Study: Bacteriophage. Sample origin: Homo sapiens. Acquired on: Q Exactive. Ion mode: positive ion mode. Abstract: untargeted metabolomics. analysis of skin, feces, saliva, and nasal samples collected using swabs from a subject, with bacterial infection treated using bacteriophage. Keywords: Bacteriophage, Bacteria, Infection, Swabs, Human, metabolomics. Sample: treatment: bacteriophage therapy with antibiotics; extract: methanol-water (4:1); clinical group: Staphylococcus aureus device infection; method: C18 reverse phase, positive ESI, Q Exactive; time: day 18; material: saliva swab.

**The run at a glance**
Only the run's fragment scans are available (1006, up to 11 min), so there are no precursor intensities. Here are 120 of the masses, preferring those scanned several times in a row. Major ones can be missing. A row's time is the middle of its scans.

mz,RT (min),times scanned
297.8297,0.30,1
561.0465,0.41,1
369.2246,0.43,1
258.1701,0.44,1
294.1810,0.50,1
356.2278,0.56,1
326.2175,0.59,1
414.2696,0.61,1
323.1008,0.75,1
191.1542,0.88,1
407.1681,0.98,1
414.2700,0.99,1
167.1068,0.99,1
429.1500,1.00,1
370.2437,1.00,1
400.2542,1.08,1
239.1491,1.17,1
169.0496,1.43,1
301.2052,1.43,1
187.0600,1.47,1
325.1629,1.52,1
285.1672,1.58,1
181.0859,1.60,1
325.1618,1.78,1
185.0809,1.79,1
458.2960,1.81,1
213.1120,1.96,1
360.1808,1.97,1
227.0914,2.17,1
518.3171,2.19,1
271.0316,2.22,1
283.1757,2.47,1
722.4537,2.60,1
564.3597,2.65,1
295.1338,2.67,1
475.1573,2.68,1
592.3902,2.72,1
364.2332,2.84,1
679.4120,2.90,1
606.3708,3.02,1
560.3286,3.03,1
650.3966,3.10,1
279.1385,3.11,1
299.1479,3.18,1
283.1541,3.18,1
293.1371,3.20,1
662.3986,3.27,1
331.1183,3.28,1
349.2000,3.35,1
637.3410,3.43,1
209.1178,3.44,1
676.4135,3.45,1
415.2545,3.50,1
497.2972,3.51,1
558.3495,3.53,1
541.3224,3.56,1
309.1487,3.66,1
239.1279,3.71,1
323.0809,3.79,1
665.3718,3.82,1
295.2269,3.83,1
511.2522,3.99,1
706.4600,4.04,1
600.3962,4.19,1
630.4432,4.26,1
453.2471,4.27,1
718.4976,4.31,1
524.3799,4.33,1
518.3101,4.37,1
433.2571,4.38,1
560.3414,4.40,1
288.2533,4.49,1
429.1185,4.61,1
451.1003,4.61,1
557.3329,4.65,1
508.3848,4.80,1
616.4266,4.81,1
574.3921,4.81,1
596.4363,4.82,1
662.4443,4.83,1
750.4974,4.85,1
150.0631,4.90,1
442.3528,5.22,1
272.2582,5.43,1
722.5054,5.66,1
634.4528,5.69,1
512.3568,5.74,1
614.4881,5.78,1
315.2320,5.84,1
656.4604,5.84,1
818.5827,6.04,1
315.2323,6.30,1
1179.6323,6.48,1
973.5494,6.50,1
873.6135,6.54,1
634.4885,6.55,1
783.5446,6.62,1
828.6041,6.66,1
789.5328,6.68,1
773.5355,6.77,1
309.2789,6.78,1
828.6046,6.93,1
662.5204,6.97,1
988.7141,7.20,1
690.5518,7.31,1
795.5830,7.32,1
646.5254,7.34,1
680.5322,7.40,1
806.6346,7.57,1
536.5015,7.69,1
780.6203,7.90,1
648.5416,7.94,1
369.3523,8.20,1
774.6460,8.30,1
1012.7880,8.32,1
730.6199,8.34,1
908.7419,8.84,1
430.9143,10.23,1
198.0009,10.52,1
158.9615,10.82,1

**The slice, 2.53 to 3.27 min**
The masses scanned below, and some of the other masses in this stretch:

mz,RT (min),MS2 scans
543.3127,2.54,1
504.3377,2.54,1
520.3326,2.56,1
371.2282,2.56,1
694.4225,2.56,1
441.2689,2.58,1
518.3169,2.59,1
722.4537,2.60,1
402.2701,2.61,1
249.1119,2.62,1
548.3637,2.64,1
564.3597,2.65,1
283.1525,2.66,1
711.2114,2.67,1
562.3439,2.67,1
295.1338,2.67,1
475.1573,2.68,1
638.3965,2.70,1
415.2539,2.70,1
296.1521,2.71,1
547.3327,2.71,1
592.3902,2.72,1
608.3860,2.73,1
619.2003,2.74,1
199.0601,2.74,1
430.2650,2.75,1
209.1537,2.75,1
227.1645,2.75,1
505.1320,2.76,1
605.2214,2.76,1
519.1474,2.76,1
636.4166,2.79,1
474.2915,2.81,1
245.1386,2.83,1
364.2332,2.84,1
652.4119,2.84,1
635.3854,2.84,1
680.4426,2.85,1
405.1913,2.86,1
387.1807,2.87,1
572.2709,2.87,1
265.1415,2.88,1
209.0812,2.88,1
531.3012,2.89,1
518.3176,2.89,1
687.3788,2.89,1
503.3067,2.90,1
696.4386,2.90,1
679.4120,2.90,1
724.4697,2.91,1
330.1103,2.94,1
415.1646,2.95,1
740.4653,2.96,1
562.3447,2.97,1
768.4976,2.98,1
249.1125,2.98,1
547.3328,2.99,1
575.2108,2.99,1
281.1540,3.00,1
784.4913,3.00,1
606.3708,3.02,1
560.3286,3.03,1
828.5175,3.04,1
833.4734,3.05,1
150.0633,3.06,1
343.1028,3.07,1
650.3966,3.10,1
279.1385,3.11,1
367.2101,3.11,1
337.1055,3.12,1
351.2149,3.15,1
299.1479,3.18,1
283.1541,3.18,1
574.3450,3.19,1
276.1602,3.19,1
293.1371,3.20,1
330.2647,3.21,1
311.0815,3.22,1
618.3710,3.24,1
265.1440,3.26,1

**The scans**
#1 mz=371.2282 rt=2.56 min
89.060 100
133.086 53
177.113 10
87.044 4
Octaethylene glycol, OCCOCCOCCOCCOCCOCCOCCOCCO; C16H34O9, [M+H]+. No standard was run. Estimated probability 0.92.
Peak formulas, by exact mass:
  177.113 C8H17O4+
  133.086 C6H13O3+
  89.060 C4H9O2+
  87.044 C4H7O2+
Candidates for C16H34O9 [M+H]+, with the chance of each:
  Octaethylene glycol, OCCOCCOCCOCCOCCOCCOCCOCCO 0.92
  other 0.08

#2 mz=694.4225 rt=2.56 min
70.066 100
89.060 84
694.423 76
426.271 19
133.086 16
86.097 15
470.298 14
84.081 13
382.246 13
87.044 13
Fragments with one fitting formula: 133.086 C6H13O3+, 89.060 C4H9O2+, 87.044 C4H7O2+, 86.097 C5H12N+, 84.081 C5H10N+, 70.066 C4H8N+. No formula scored well. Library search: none.

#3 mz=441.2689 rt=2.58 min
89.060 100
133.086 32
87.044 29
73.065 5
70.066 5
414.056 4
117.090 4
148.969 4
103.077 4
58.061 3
Composition C20H41O10+; not identified further. Estimated probability 1.00. Class: Organooxygen compounds.
Peak formulas, by exact mass:
  133.086 C6H13O3+
  89.060 C4H9O2+
  87.044 C4H7O2+
  73.065 C4H9O+
Candidates, with the chance of each:
  decaethylene glycol, OCCOCCOCCOCCOCCOCCOCCOCCOCCOCCO as [M+H-H2O]+ 0.20
  CCOCCOCCOCCOCCOCCOCCOCCOCCC(=O)OC as [M+H]+ 0.10
  C=COCCOCCOCCOCCOCCOCCOCCOCCOCCO as [M+H]+ (in silico) 0.07
  1,4,7,10,13,16,19,22,25,28-decaoxacyclotriacontane, C1COCCOCCOCCOCCOCCOCCOCCOCCOCCO1 as [M+H]+ 0.05
  other 0.58

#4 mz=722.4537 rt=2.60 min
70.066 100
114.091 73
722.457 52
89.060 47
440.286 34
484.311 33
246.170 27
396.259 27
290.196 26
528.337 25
Best ion formula, uncertain: C32H68NO16+. Estimated probability 0.56.
Peak formulas, by exact mass:
  722.457 C32H68NO16+ (precursor)
  528.337 C24H50NO11+
  484.311 C22H46NO10+
  440.286 C20H42NO9+
  396.259 C18H38NO8+
  290.196 C14H28NO5+
  246.170 C12H24NO4+
  114.091 C6H12NO+
  89.060 C4H9O2+
  70.066 C4H8N+
Candidates for C32H67NO16 [M+H]+, with the chance of each:
  OCCOCCOCCOCCOCCOCCOCCOCCNCCOCCOCCOCCOCCOCCOCCOCCO 0.11
  OCCOCCOCCOCCOCCOCCN(CCOCCOCCOCCOCCO)CCOCCOCCOCCOCCO (in silico) 0.03
  other 0.86

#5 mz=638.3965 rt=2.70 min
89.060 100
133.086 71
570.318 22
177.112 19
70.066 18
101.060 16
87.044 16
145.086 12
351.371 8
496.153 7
C27H60NO15+; most likely C27H56O15 as [M+NH4]+. No structure assigned. Estimated probability 0.91.
Peak formulas, by exact mass:
  177.112 C8H17O4+
  145.086 C7H13O3+
  133.086 C6H13O3+
  101.060 C5H9O2+
  89.060 C4H9O2+
  87.044 C4H7O2+
Candidates for C27H56O15 [M+NH4]+, with the chance of each:
  OCCOCCOCCOCCOCCOCCOCCOCCOCCOCCOCCOCOCCOCCO 0.11
  OCCOCCOCCOCCOCCOCCOCC(O)COCCOCCOCCOCCOCCOCCO (in silico) 0.10
  other 0.79

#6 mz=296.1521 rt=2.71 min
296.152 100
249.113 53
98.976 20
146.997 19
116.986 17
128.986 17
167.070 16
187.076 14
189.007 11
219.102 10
No formula scored well. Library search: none.

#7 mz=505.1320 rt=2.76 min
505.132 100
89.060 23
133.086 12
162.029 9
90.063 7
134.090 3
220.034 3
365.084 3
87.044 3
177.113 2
C22H26NaO12+; most likely C22H26O12 as [M+Na]+. No structure assigned. Estimated probability 0.96.
Peak formulas, by exact mass:
  505.132 C22H26NaO12+ (precursor)
  365.084 C15H18NaO9+
  220.034 C9H9NaO5+•
  177.113 C8H17O4+
  162.029 C7H7NaO3+•
  133.086 C6H13O3+
  89.060 C4H9O2+
  87.044 C4H7O2+
Candidates for C22H26O12 [M+Na]+, with the chance of each:
  4-Hydroxy-2-methoxyphenol 1-O-(6-O-syringoyl)glucoside, COc1cc(O)ccc1OC1OC(COC(=O)c2cc(OC)c(O)c(OC)c2)C(O)C(O)C1O 0.10
  COc1cc(OC2OC(COC(=O)c3cc(OC)c(O)c(OC)c3)C(O)C(O)C2O)ccc1O 0.07
  other 0.83

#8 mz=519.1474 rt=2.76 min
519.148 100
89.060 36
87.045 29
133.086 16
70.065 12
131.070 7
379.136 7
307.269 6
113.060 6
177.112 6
Fragments with one fitting formula: 133.086 C6H13O3+, 113.060 C6H9O2+, 89.060 C4H9O2+, 87.045 C4H7O2+, 70.065 C4H8N+. No formula scored well. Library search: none.

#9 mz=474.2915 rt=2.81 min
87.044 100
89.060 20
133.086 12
C20H44NO11+; most likely C20H40O11 as [M+NH4]+. No structure assigned. Estimated probability 1.00.
Peak formulas, by exact mass:
  133.086 C6H13O3+
  89.060 C4H9O2+
  87.044 C4H7O2+
Candidates for C20H40O11 [M+NH4]+, with the chance of each:
  CC(=O)OCCOCCOCCOCCOCCOCCOCCOCCOCCO (in silico) 0.23
  other 0.77

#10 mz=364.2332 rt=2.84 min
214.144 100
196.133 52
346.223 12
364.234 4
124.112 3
C17H34NO7+; most likely C17H33NO7 as [M+H]+. No structure assigned. Estimated probability 1.00.
Peak formulas, by exact mass:
  364.234 C17H34NO7+ (precursor)
  346.223 C17H32NO6+
  214.144 C11H20NO3+
  196.133 C11H18NO2+
Candidates for C17H33NO7 [M+H]+, with the chance of each:
  O=C(O)CCCCCCCC(=O)NCCOCCOCCOCCO (in silico) 0.19
  other 0.81

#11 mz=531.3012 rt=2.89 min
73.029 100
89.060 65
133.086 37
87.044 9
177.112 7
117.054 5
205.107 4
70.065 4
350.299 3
Best ion formula, uncertain: C23H47O13+. Estimated probability 0.70.
Peak formulas, by exact mass:
  177.112 C8H17O4+
  133.086 C6H13O3+
  117.054 C5H9O3+
  89.060 C4H9O2+
  87.044 C4H7O2+
  73.029 C3H5O2+
Candidates for C23H46O13 [M+H]+, with the chance of each:
  O=C(O)CCOCCOCCOCCOCCOCCOCCOCCOCCOCCOCCO 0.11
  O=COCCOCCOCCOCCOCCOCCOCCOCCOCCOCCOCCO (in silico) 0.07
  COC(=O)COCCOCCOCCOCCOCCOCCOCCOCCOCCOCCO 0.06
  other 0.76

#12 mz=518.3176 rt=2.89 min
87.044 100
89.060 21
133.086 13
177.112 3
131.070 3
C22H48NO12+; most likely C22H44O12 as [M+NH4]+. No structure assigned. Estimated probability 1.00.
Peak formulas, by exact mass:
  133.086 C6H13O3+
  89.060 C4H9O2+
  87.044 C4H7O2+
Candidates for C22H44O12 [M+NH4]+, with the chance of each:
  CC(=O)OCCOCCOCCOCCOCCOCCOCCOCCOCCOCCO (in silico) 0.21
  COC(=O)CCOCCOCCOCCOCCOCCOCCOCCOCCOCCO 0.03
  other 0.76

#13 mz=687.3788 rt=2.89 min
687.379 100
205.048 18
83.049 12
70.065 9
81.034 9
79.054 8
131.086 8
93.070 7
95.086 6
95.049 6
Fragments with one fitting formula: 131.086 C10H11+, 95.086 C7H11+, 95.049 C6H7O+, 93.070 C7H9+, 83.049 C5H7O+, 81.034 C5H5O+, 79.054 C6H7+, 70.065 C4H8N+. No formula scored well. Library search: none.

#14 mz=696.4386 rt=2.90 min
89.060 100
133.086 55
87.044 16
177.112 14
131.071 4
Likely HO-PEG15-OH, OCCOCCOCCOCCOCCOCCOCCOCCOCCOCCOCCOCCOCCOCCOCCO (C30H62O16, [M+NH4]+). Estimated probability 0.89.
Peak formulas, by exact mass:
  177.112 C8H17O4+
  133.086 C6H13O3+
  131.071 C6H11O3+
  89.060 C4H9O2+
  87.044 C4H7O2+
Candidates for C30H62O16 [M+NH4]+, with the chance of each:
  HO-PEG15-OH, OCCOCCOCCOCCOCCOCCOCCOCCOCCOCCOCCOCCOCCOCCOCCO 0.89
  other 0.11

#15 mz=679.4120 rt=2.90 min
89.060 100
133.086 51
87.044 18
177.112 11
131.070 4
Comes out with scan 14, and the two masses fit one molecule, C30H62O16, as [M+NH4]+ there and [M+H]+ here. Likely HO-PEG15-OH, OCCOCCOCCOCCOCCOCCOCCOCCOCCOCCOCCOCCOCCOCCOCCO (C30H62O16, [M+H]+). Estimated probability 0.86.
Peak formulas, by exact mass:
  177.112 C8H17O4+
  133.086 C6H13O3+
  89.060 C4H9O2+
  87.044 C4H7O2+
Candidates for C30H62O16 [M+H]+, with the chance of each:
  HO-PEG15-OH, OCCOCCOCCOCCOCCOCCOCCOCCOCCOCCOCCOCCOCCOCCOCCO 0.86
  other 0.14

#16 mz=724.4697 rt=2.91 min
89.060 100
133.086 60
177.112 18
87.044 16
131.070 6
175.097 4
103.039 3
Best ion formula, uncertain: C32H70NO16+. Estimated probability 0.59.
Peak formulas, by exact mass:
  177.112 C8H17O4+
  133.086 C6H13O3+
  131.070 C6H11O3+
  89.060 C4H9O2+
  87.044 C4H7O2+
Candidates for C32H66O16 [M+NH4]+, with the chance of each:
  OCCOCCOCCOCCOCCOCCOCCOCCCCOCCOCCOCCOCCOCCOCCOCCO (in silico) 0.11
  CCOCCOCCOCCOCCOCCOCCOCCOCCOCCOCCOCCOCCOCCOCCOCCO 0.04
  other 0.85

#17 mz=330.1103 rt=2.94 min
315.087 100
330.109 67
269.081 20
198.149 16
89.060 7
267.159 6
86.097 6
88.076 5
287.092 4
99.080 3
Likely metal adduct ion. Estimated probability 0.59.

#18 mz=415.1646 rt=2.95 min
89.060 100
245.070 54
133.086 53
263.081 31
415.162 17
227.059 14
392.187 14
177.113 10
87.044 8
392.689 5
Candidate ion formulas, none certain: C16H33O8P2+, score 0.53; C17H27N4O6S+, score 0.16. If right, neutral C16H32O8P2, [M+H]+. Under C16H33O8P2+: fragment formulas: 263.081 C7H21O6P2+, 245.070 C7H19O5P2+, 227.059 C7H17O4P2+, 177.113 C8H17O4+, 133.086 C6H13O3+, 89.060 C4H9O2+, 87.044 C4H7O2+. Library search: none.

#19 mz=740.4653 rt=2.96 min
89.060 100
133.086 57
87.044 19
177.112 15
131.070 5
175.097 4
Likely HO-PEG16-OH, OCCOCCOCCOCCOCCOCCOCCOCCOCCOCCOCCOCCOCCOCCOCCOCCO (C32H66O17, [M+NH4]+). Estimated probability 0.84.
Peak formulas, by exact mass:
  177.112 C8H17O4+
  133.086 C6H13O3+
  131.070 C6H11O3+
  89.060 C4H9O2+
  87.044 C4H7O2+
Candidates for C32H66O17 [M+NH4]+, with the chance of each:
  HO-PEG16-OH, OCCOCCOCCOCCOCCOCCOCCOCCOCCOCCOCCOCCOCCOCCOCCOCCO 0.84
  other 0.16

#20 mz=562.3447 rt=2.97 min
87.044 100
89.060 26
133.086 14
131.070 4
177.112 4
C24H52NO13+; most likely C24H48O13 as [M+NH4]+. No structure assigned. Estimated probability 1.00.
Peak formulas, by exact mass:
  133.086 C6H13O3+
  89.060 C4H9O2+
  87.044 C4H7O2+
Candidates for C24H48O13 [M+NH4]+, with the chance of each:
  CC(=O)OCCOCCOCCOCCOCCOCCOCCOCCOCCOCCOCCO (in silico) 0.22
  other 0.78

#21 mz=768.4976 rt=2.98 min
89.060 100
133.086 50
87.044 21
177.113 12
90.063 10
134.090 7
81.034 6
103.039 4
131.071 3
C34H74NO17+; most likely C34H70O17 as [M+NH4]+. No structure assigned. Estimated probability 0.81. Class: Organooxygen compounds.
Peak formulas, by exact mass:
  177.113 C8H17O4+
  133.086 C6H13O3+
  103.039 C4H7O3+
  89.060 C4H9O2+
  87.044 C4H7O2+
  81.034 C5H5O+
Candidates for C34H70O17 [M+NH4]+, with the chance of each:
  CCOCCOCCOCCOCCOCCOCCOCCOCCOCCOCCOCCOCCOCCOCCOCCOCCO (in silico) 0.14
  other 0.86

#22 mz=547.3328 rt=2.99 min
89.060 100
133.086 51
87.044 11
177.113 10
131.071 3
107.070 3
Tentatively dodecaethylene glycol, OCCOCCOCCOCCOCCOCCOCCOCCOCCOCCOCCOCCO (C24H50O13, [M+H]+). Estimated probability 0.61.
Peak formulas, by exact mass:
  177.113 C8H17O4+
  133.086 C6H13O3+
  89.060 C4H9O2+
  87.044 C4H7O2+
Candidates for C24H50O13 [M+H]+, with the chance of each:
  dodecaethylene glycol, OCCOCCOCCOCCOCCOCCOCCOCCOCCOCCOCCOCCO 0.61
  other 0.39

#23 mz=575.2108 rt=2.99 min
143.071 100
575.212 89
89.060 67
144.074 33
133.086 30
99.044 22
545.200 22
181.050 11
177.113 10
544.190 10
Best ion formula, uncertain: C27H36NaO12+. Estimated probability 0.74.
Peak formulas, by exact mass:
  575.212 C27H36NaO12+ (precursor)
  545.200 C26H34NaO11+
  181.050 C9H9O4+
  177.113 C8H17O4+
  143.071 C7H11O3+
  133.086 C6H13O3+
  99.044 C5H7O2+
  89.060 C4H9O2+

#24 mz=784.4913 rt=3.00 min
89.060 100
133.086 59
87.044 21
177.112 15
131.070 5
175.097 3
Likely HO-PEG17-OH, OCCOCCOCCOCCOCCOCCOCCOCCOCCOCCOCCOCCOCCOCCOCCOCCOCCO (C34H70O18, [M+NH4]+). Estimated probability 0.87.
Peak formulas, by exact mass:
  177.112 C8H17O4+
  133.086 C6H13O3+
  131.070 C6H11O3+
  89.060 C4H9O2+
  87.044 C4H7O2+
Candidates for C34H70O18 [M+NH4]+, with the chance of each:
  HO-PEG17-OH, OCCOCCOCCOCCOCCOCCOCCOCCOCCOCCOCCOCCOCCOCCOCCOCCOCCO 0.87
  other 0.13

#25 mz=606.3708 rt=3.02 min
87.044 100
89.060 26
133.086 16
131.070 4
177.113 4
C26H56NO14+; most likely C26H52O14 as [M+NH4]+. No structure assigned. Estimated probability 1.00.
Peak formulas, by exact mass:
  133.086 C6H13O3+
  131.070 C6H11O3+
  89.060 C4H9O2+
  87.044 C4H7O2+
Candidates for C26H52O14 [M+NH4]+, with the chance of each:
  CC(=O)OCCOCCOCCOCCOCCOCCOCCOCCOCCOCCOCCOCCO (in silico) 0.23
  other 0.77

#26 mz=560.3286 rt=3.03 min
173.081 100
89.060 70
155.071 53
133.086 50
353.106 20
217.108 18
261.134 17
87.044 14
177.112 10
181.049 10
Tentatively O=C(O)CCCCC(=O)OCCOCCOCCOCCOCCOCCOCCOCCOCCO or a related isomer (C24H46O13, [M+NH4]+). Estimated probability 0.51.
Peak formulas, by exact mass:
  261.134 C12H21O6+
  217.108 C10H17O5+
  181.049 C9H9O4+
  177.112 C8H17O4+
  173.081 C8H13O4+
  155.071 C8H11O3+
  133.086 C6H13O3+
  89.060 C4H9O2+
  87.044 C4H7O2+
Candidates for C24H46O13 [M+NH4]+, with the chance of each:
  O=C(O)CCCCC(=O)OCCOCCOCCOCCOCCOCCOCCOCCOCCO 0.41
  other 0.59

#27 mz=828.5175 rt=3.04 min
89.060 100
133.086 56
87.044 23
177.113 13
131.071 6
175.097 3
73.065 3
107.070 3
Likely OCCOCCOCCOCCOCCOCCOCCOCCOCCOCCOCCOCCOCCOCCOCCOCCOCCOCCO (C36H74O19, [M+NH4]+). Estimated probability 0.70.
Peak formulas, by exact mass:
  177.113 C8H17O4+
  133.086 C6H13O3+
  131.071 C6H11O3+
  89.060 C4H9O2+
  87.044 C4H7O2+
Candidates for C36H74O19 [M+NH4]+, with the chance of each:
  OCCOCCOCCOCCOCCOCCOCCOCCOCCOCCOCCOCCOCCOCCOCCOCCOCCOCCO 0.70
  other 0.30

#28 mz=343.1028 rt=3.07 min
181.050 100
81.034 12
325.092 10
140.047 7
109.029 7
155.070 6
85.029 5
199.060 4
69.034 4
Tentatively COc1cc(C(=O)OCC2OC(O)C(O)C(O)C2O)cc(OC)c1O or a related isomer (C15H20O10, [M+H-H2O]+). Estimated probability 0.59. Class: Tannins.
Peak formulas, by exact mass:
  325.092 C15H17O8+
  199.060 C9H11O5+
  181.050 C9H9O4+
  155.070 C8H11O3+
  109.029 C6H5O2+
  85.029 C4H5O2+
  81.034 C5H5O+

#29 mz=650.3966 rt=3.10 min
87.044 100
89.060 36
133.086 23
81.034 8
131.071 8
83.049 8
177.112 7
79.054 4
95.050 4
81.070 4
Fragments with one fitting formula: 133.086 C6H13O3+, 131.071 C6H11O3+, 89.060 C4H9O2+, 87.044 C4H7O2+, 83.049 C5H7O+, 81.034 C5H5O+. Candidate ion formulas, none certain: C28H60NO15+, score 0.24. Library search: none.

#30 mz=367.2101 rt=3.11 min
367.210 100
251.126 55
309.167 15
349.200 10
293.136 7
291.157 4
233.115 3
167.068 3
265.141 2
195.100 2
C18H32NaO6+; most likely C18H32O6 as [M+Na]+. No structure assigned. Estimated probability 0.88.
Peak formulas, by exact mass:
  367.210 C18H32NaO6+ (precursor)
  349.200 C18H30NaO5+
  309.167 C15H26NaO5+
  293.136 C14H22NaO5+
  291.157 C15H24NaO4+
  265.141 C13H22NaO4+
  251.126 C12H20NaO4+
  233.115 C12H18NaO3+
  167.068 C7H12NaO3+

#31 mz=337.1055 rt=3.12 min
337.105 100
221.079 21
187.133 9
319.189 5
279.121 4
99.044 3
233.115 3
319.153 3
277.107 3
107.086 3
Fragments with one fitting formula: 107.086 C8H11+, 99.044 C5H7O2+. No formula scored well. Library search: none.

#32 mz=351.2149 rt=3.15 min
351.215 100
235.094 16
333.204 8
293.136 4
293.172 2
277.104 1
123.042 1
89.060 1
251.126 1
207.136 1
C18H32NaO5+; most likely C18H32O5 as [M+Na]+. No structure assigned. Estimated probability 0.74.
Peak formulas, by exact mass:
  351.215 C18H32NaO5+ (precursor)
  333.204 C18H30NaO4+
  293.172 C15H26NaO4+
  293.136 C14H22NaO5+
  251.126 C12H20NaO4+
  235.094 C11H16NaO4+
  207.136 C11H20NaO2+
  123.042 C5H8NaO2+

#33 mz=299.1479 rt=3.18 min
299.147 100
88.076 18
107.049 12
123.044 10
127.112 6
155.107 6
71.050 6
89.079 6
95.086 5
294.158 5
Fragments with one fitting formula: 155.107 C9H15O2+, 127.112 C8H15O+, 123.044 C7H7O2+, 107.049 C7H7O+, 95.086 C7H11+, 88.076 C4H10NO+, 71.050 C4H7O+. No formula scored well. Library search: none.

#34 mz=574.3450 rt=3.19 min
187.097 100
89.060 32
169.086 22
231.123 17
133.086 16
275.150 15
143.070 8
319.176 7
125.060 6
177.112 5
C25H52NO13+; most likely C25H48O13 as [M+NH4]+. No structure assigned. Estimated probability 0.97.
Peak formulas, by exact mass:
  275.150 C13H23O6+
  231.123 C11H19O5+
  187.097 C9H15O4+
  177.112 C8H17O4+
  169.086 C9H13O3+
  143.070 C7H11O3+
  133.086 C6H13O3+
  125.060 C7H9O2+
  89.060 C4H9O2+
Candidates for C25H48O13 [M+NH4]+, with the chance of each:
  O=C(O)CCCCCC(=O)OCCOCCOCCOCCOCCOCCOCCOCCOCCO (in silico) 0.19
  other 0.81

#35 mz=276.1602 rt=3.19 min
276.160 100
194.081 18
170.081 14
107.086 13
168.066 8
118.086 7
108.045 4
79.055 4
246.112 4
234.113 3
Composition C16H22NO3+; not identified further. Estimated probability 0.90.
Peak formulas, by exact mass:
  276.160 C16H22NO3+ (precursor)
  246.112 C14H16NO3+
  234.113 C13H16NO3+
  194.081 C10H12NO3+
  170.081 C8H12NO3+
  168.066 C8H10NO3+
  118.086 C5H12NO2+
  108.045 C6H6NO+
  107.086 C8H11+
  79.055 C6H7+

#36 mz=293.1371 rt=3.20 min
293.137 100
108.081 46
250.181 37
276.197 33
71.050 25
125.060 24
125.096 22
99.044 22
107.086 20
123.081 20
Best ion formula, uncertain: C14H22NaO5+. This ion alone may not settle the call. Estimated probability 0.81.
Peak formulas, by exact mass:
  293.137 C14H22NaO5+ (precursor)
  125.096 C8H13O+
  125.060 C7H9O2+
  123.081 C8H11O+
  107.086 C8H11+
  99.044 C5H7O2+
  71.050 C4H7O+

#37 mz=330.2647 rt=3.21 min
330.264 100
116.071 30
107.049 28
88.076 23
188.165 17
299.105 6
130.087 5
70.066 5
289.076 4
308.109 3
Best ion formula, uncertain: C18H36NO4+. Estimated probability 0.55.
Peak formulas, by exact mass:
  330.264 C18H36NO4+ (precursor)
  188.165 C10H22NO2+
  130.087 C6H12NO2+
  116.071 C5H10NO2+
  107.049 C7H7O+
  88.076 C4H10NO+
  70.066 C4H8N+

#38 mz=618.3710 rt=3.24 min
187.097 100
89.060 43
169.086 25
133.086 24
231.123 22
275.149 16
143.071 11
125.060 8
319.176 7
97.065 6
C27H56NO14+; most likely C27H52O14 as [M+NH4]+. No structure assigned. Estimated probability 0.95.
Peak formulas, by exact mass:
  319.176 C15H27O7+
  275.149 C13H23O6+
  231.123 C11H19O5+
  187.097 C9H15O4+
  169.086 C9H13O3+
  143.071 C7H11O3+
  133.086 C6H13O3+
  125.060 C7H9O2+
  97.065 C6H9O+
  89.060 C4H9O2+
Candidates for C27H52O14 [M+NH4]+, with the chance of each:
  O=C(O)CCCCCC(=O)OCCOCCOCCOCCOCCOCCOCCOCCOCCOCCO (in silico) 0.16
  other 0.84

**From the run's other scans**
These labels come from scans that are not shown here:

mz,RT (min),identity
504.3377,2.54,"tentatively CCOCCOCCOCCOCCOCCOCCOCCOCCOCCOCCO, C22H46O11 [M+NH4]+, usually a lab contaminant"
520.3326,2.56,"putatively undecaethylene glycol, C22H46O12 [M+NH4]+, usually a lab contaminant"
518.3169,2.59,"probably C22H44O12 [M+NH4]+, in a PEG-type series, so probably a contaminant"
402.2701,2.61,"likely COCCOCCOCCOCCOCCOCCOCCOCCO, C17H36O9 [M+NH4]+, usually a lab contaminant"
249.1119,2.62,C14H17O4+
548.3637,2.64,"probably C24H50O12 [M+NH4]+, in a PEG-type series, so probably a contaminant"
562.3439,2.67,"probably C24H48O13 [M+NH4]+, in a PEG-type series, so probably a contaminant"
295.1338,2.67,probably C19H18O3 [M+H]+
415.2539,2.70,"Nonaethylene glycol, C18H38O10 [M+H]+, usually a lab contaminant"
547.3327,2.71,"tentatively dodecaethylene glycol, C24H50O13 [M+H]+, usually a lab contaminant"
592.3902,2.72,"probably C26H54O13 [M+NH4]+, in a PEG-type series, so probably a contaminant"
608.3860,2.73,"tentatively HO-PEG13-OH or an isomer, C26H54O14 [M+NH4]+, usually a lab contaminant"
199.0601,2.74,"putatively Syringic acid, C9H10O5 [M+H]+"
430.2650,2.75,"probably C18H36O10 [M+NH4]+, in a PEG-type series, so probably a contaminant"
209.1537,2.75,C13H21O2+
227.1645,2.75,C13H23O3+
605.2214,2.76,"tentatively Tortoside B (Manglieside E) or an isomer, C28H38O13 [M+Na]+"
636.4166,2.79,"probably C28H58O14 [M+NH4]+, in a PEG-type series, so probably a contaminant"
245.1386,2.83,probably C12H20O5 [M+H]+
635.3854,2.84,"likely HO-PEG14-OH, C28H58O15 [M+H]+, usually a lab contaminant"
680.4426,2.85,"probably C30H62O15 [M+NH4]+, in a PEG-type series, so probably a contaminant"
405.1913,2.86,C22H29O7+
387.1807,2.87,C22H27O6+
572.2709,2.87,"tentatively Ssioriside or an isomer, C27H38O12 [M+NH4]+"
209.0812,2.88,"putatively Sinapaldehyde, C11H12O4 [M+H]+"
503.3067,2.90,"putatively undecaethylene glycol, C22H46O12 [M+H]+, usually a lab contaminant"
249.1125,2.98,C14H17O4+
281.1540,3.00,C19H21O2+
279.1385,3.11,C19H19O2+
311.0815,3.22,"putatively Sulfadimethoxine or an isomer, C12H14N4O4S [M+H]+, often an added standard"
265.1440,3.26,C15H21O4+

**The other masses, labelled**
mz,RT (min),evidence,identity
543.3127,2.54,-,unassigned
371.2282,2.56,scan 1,"Octaethylene glycol, C16H34O9 [M+H]+, usually a lab contaminant"
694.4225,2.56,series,"likely an ethoxylated polymer, one of a series with steps of C2H4O"
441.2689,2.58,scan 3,C20H41O10+
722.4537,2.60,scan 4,"tentatively C32H68NO16+, in a PEG-type series, so probably a contaminant"
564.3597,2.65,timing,"probably [M+NH4]+ of the molecule that gives 547.3327 (tentatively dodecaethylene glycol), usually a lab contaminant"
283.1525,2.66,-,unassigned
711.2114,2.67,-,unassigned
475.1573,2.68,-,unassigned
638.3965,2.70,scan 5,probably C27H56O15 [M+NH4]+
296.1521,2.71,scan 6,unassigned
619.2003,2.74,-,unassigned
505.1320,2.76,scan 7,probably C22H26O12 [M+Na]+
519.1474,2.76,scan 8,unassigned
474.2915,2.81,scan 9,"probably C20H40O11 [M+NH4]+, in a PEG-type series, so probably a contaminant"
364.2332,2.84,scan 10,probably C17H33NO7 [M+H]+
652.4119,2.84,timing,"probably [M+NH4]+ of the molecule that gives 635.3854 (likely HO-PEG14-OH), usually a lab contaminant"
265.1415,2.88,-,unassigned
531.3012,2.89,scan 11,tentatively C23H47O13+
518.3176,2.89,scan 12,"probably C22H44O12 [M+NH4]+, in a PEG-type series, so probably a contaminant"
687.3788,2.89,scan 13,unassigned
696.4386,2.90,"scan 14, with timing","probably [M+NH4]+ of the molecule that gives 679.4120 (likely HO-PEG15-OH), usually a lab contaminant"
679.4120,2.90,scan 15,"likely HO-PEG15-OH, C30H62O16 [M+H]+, usually a lab contaminant"
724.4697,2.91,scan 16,"tentatively C32H70NO16+, in a PEG-type series, so probably a contaminant"
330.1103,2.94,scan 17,probably a metal adduct ion
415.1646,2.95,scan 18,unassigned
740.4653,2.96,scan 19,"likely HO-PEG16-OH, C32H66O17 [M+NH4]+, usually a lab contaminant"
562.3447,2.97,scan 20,"probably C24H48O13 [M+NH4]+, in a PEG-type series, so probably a contaminant"
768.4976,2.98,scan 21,"probably C34H70O17 [M+NH4]+, in a PEG-type series, so probably a contaminant"
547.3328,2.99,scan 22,"tentatively dodecaethylene glycol, C24H50O13 [M+H]+, usually a lab contaminant"
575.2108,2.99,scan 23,tentatively C27H36NaO12+
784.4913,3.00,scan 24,"likely HO-PEG17-OH, C34H70O18 [M+NH4]+, usually a lab contaminant"
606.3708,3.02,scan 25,"probably C26H52O14 [M+NH4]+, in a PEG-type series, so probably a contaminant"
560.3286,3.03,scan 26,"tentatively O=C(O)CCCCC(=O)OCCOCCOCCOCCOCCOCCOCCOCCOCCO or an isomer, C24H46O13 [M+NH4]+, usually a lab contaminant"
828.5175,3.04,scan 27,"likely OCCOCCOCCOCCOCCOCCOCCOCCOCCOCCOCCOCCOCCOCCOCCOCCOCCOCCO, C36H74O19 [M+NH4]+, usually a lab contaminant"
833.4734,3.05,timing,"probably [M+Na]+ of the molecule that gives 828.5175 (C36H74O19), usually a lab contaminant"
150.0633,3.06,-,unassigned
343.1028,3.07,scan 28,"tentatively COc1cc(C(=O)OCC2OC(O)C(O)C(O)C2O)cc(OC)c1O or an isomer, C15H20O10 [M+H-H2O]+"
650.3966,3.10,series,"likely an ethoxylated polymer, one of a series with steps of C2H4O"
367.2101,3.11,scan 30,probably C18H32O6 [M+Na]+
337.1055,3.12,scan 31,unassigned
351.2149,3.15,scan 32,probably C18H32O5 [M+Na]+
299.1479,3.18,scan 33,unassigned
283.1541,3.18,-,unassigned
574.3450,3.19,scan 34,probably C25H48O13 [M+NH4]+
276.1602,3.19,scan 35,C16H22NO3+
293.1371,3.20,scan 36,tentatively C14H22NaO5+
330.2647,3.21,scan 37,tentatively C18H36NO4+
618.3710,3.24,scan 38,probably C27H52O14 [M+NH4]+

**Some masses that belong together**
- At 2.71 min, 2 masses probably come from one molecule, tentatively dodecaethylene glycol (C24H50O13), usually a lab contaminant: 547.3327 [M+H]+ and 564.3597 [M+NH4]+.
- At 2.84 min, 2 masses probably come from one molecule, likely HO-PEG14-OH (C28H58O15), usually a lab contaminant: 635.3854 [M+H]+ and 652.4119 [M+NH4]+.
- At 2.90 min, 2 masses probably come from one molecule, likely HO-PEG15-OH (C30H62O16), usually a lab contaminant: 679.4120 [M+H]+ and 696.4386 [M+NH4]+.
- At 3.04 min, 2 masses probably come from one molecule, likely OCCOCCOCCOCCOCCOCCOCCOCCOCCOCCOCCOCCOCCOCCOCCOCCOCCOCCO (C36H74O19), usually a lab contaminant: 828.5175 [M+NH4]+ and 833.4734 [M+Na]+.